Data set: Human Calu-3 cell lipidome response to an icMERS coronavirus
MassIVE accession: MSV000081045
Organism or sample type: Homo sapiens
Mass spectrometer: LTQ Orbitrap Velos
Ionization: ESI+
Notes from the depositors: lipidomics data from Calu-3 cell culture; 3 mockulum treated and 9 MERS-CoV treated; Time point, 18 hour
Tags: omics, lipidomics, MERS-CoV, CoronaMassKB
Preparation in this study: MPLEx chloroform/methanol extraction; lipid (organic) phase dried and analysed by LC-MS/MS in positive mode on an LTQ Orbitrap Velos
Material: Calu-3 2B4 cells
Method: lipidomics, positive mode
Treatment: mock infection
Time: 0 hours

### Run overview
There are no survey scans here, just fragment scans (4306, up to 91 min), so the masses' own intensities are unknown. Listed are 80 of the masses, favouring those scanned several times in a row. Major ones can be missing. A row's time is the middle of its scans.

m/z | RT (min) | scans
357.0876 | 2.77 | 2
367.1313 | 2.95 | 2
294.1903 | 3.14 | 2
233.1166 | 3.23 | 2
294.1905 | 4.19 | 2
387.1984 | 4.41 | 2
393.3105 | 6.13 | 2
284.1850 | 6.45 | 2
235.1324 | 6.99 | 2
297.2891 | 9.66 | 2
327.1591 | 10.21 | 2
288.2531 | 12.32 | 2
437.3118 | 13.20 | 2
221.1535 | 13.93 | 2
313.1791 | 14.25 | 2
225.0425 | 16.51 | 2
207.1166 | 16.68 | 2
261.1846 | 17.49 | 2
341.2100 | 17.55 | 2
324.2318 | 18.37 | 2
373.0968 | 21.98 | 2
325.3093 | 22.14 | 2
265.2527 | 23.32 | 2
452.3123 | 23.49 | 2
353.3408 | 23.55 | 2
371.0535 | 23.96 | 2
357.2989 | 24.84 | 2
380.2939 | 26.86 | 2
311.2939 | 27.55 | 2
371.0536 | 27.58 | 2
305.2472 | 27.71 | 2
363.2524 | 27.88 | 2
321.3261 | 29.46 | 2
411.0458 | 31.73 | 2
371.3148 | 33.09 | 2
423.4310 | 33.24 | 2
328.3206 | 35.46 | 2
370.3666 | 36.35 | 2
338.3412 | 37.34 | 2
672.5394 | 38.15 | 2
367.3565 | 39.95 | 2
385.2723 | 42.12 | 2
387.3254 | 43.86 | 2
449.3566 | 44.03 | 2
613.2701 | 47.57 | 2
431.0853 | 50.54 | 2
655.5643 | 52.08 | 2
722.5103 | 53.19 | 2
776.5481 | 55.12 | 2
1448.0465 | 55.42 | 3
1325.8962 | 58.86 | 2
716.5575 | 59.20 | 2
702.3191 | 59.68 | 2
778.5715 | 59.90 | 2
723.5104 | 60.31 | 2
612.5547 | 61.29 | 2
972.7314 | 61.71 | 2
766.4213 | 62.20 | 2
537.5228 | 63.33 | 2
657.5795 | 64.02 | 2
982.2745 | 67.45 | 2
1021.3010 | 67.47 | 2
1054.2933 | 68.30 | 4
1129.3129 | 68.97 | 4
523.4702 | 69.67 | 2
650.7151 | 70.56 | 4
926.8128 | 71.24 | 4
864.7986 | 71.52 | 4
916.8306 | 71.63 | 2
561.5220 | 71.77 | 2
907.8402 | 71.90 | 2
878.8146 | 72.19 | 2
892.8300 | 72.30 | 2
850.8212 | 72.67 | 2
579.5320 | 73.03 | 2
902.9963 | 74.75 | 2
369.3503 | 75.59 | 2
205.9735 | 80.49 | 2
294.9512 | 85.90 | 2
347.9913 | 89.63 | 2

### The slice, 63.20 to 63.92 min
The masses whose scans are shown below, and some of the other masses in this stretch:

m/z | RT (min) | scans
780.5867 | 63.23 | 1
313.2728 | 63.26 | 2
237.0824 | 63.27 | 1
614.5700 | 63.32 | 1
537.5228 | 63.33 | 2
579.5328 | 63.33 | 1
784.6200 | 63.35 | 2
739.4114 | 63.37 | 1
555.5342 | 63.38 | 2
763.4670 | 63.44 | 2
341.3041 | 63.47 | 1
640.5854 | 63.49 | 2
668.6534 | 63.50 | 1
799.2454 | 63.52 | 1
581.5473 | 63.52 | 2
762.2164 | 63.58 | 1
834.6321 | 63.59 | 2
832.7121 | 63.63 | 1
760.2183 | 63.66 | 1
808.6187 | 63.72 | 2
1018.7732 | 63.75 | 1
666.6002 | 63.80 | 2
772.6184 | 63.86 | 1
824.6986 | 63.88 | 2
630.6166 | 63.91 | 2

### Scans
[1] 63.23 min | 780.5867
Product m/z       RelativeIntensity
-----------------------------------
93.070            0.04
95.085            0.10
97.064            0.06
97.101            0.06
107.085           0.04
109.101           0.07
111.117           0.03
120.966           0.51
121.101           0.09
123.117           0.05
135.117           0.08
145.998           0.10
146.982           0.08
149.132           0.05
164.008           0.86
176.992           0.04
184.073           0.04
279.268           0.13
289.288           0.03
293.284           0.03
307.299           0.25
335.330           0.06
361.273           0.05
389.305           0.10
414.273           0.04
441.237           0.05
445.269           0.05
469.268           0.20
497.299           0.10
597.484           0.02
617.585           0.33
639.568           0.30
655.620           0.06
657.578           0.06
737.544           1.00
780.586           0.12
Mass differences fit C2H8NO4P to 639.568. Fragments with one fitting formula: 135.117 C10H15+, 121.101 C9H13+, 109.101 C8H13+, 97.101 C7H13+, 95.085 C7H11+. Formula: undetermined. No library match.

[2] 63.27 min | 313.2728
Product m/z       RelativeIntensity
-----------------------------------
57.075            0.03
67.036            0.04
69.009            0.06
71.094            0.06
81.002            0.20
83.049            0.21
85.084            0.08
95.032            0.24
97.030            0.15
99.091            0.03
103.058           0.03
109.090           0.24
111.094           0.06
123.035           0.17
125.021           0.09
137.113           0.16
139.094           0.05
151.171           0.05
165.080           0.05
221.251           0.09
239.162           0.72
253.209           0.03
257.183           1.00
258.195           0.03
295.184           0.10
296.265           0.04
Ion formula C19H37O3+; adduct and structure open. A better scan would help confirm this.

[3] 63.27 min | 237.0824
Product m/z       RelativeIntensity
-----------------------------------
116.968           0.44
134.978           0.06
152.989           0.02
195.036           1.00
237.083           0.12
Likely inorganic or metal-containing ion.

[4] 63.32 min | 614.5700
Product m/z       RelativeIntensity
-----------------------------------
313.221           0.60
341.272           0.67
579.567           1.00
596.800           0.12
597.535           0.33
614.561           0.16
Ion formula C37H76NO5+; adduct and structure open. A better scan would help confirm this. Some main peaks are unassigned, so the spectrum may be mixed.

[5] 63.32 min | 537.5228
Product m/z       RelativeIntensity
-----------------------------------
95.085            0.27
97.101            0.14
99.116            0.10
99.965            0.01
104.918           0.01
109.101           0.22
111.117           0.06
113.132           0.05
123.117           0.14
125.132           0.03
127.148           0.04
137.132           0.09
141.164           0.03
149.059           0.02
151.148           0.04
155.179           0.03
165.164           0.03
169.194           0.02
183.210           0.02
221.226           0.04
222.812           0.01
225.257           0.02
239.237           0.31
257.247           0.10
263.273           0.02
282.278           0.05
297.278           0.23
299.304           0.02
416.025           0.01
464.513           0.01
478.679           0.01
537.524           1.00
Tentative composition C35H69O3+. This ion alone may not settle the call.
Peak formulas, by exact mass: 537.524 = precursor; 297.278 = C19H37O2+; 263.273 = C19H35+; 257.247 = C16H33O2+; 239.237 = C16H31O+; 225.257 = C16H33+; 221.226 = C16H29+; 183.210 = C13H27+; 169.194 = C12H25+; 165.164 = C12H21+; 155.179 = C11H23+; 151.148 = C11H19+; 141.164 = C10H21+; 137.132 = C10H17+; 127.148 = C9H19+; 125.132 = C9H17+; 123.117 = C9H15+; 113.132 = C8H17+; 111.117 = C8H15+; 109.101 = C8H13+; 99.116 = C7H15+; 97.101 = C7H13+; 95.085 = C7H11+

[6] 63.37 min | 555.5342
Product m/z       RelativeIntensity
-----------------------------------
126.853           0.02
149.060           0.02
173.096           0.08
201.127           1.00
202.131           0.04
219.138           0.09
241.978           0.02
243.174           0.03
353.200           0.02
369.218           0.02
Tentative composition C35H71O4+. A better scan would help confirm this.

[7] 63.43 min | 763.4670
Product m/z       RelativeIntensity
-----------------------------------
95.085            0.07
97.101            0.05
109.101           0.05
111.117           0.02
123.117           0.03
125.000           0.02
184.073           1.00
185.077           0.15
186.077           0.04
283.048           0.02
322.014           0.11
Fragments with one fitting formula: 109.101 C8H13+, 95.085 C7H11+. Formula: undetermined. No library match.

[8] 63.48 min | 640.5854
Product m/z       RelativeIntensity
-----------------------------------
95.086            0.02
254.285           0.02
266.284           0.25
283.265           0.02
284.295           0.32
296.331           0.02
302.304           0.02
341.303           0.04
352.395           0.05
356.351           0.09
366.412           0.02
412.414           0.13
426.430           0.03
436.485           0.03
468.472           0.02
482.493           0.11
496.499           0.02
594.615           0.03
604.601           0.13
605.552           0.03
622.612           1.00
Ion formula C39H78NO5+; adduct and structure open. Some main peaks are unassigned, so the spectrum may be mixed.

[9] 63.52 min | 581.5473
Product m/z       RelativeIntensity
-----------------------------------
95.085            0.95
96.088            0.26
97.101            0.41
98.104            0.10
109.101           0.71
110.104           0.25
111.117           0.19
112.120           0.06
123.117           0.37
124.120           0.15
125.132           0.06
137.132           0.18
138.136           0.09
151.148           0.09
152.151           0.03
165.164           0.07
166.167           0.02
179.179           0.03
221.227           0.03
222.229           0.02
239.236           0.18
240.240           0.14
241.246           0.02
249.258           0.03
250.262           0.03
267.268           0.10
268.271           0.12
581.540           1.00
Fragments with one fitting formula: 165.164 C12H21+, 151.148 C11H19+, 137.132 C10H17+, 125.132 C9H17+, 123.117 C9H15+, 111.117 C8H15+, 109.101 C8H13+, 97.101 C7H13+, 95.085 C7H11+. Tentative formulas, best first: C37H73O4+, score 0.34. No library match.

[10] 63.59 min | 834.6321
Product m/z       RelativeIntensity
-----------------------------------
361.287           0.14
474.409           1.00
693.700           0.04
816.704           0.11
Ion formula C49H89NO7P+; adduct and structure open. Likely class: Glycerophospholipids. A better scan would help confirm this.
Peak formulas, by exact mass: 474.409 = C27H57NO3P+

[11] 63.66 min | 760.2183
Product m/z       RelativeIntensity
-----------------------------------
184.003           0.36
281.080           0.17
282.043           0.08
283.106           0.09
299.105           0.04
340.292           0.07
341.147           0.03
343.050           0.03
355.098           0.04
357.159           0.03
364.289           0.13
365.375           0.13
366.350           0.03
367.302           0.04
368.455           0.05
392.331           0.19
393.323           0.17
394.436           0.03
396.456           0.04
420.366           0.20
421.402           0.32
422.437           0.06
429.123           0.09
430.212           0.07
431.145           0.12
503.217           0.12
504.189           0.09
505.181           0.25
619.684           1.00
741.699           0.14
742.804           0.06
Likely siloxane background ion. A better scan would help confirm this.

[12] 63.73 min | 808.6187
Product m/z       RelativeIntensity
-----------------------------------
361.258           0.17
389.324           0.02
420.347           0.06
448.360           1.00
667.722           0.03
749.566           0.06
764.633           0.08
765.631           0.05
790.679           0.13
Ion formula C47H87NO7P+; adduct and structure open. A better scan would help confirm this.

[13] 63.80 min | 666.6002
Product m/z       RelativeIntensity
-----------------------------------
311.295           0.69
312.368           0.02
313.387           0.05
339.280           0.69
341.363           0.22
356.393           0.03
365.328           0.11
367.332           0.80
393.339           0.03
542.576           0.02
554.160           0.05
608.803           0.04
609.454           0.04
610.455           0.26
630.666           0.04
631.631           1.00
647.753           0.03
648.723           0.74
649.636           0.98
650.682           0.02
Tentative composition C41H80NO5+.

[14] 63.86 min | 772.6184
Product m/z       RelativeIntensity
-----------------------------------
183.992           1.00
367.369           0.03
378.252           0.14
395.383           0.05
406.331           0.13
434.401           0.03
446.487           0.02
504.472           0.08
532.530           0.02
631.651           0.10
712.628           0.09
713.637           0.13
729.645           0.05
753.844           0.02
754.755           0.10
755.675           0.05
C44H87NO7P+; most likely C44H86NO7P as [M+H]+. No structure assigned. Likely class: Glycerophospholipids. A better scan would help confirm this.
Peak formulas, by exact mass: 406.331 = C25H44NO3+; 183.992 = C7H5O4P+•

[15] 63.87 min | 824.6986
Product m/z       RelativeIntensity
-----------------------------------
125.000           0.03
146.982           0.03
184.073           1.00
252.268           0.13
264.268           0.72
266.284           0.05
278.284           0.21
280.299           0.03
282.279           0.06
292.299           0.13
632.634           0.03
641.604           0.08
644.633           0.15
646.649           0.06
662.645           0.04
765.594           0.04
hexosylceramide; HexCer 18:1;O2/25:1; C49H93NO8; [M+H]+.
Peak formulas, by exact mass: 646.649 = C43H84NO2+; 644.633 = C43H82NO2+; 641.604 = C40H81O5+; 292.299 = C20H38N+; 282.279 = C18H36NO+; 278.284 = C19H36N+; 266.284 = C18H36N+; 264.268 = C18H34N+; 252.268 = C17H34N+

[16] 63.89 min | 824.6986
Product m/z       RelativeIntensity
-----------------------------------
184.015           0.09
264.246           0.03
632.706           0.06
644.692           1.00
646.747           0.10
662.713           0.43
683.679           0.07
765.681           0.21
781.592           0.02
Tentative composition C49H94NO8+. A better scan would help confirm this.

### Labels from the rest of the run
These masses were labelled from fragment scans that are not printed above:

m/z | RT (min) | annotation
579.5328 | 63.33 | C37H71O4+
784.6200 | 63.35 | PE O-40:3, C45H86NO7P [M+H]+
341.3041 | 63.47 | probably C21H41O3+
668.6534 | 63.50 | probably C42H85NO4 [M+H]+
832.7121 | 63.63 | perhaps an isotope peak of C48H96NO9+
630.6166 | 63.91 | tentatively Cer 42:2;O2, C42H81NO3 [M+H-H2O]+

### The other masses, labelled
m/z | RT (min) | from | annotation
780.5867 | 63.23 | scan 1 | unassigned
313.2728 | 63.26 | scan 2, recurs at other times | probably C19H37O3+ (perhaps background, or a peak's tail)
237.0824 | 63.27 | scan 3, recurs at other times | probably an inorganic or metal-containing ion (perhaps background, or a peak's tail)
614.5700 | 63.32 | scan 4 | probably C37H76NO5+ (the spectrum may be mixed)
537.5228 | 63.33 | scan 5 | tentatively C35H69O3+
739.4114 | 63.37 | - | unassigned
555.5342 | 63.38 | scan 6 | tentatively C35H71O4+
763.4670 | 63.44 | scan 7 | unassigned
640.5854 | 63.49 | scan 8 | probably C39H78NO5+ (the spectrum may be mixed)
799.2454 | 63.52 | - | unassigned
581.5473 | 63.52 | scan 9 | unassigned
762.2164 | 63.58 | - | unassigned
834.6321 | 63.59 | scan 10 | probably C49H89NO7P+
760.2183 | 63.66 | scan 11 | probably a siloxane background ion
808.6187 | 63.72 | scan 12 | probably C47H87NO7P+
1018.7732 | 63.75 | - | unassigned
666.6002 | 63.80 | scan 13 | tentatively C41H80NO5+
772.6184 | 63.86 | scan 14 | probably C44H86NO7P [M+H]+
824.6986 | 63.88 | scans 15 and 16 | HexCer 18:1;O2/25:1, C49H93NO8 [M+H]+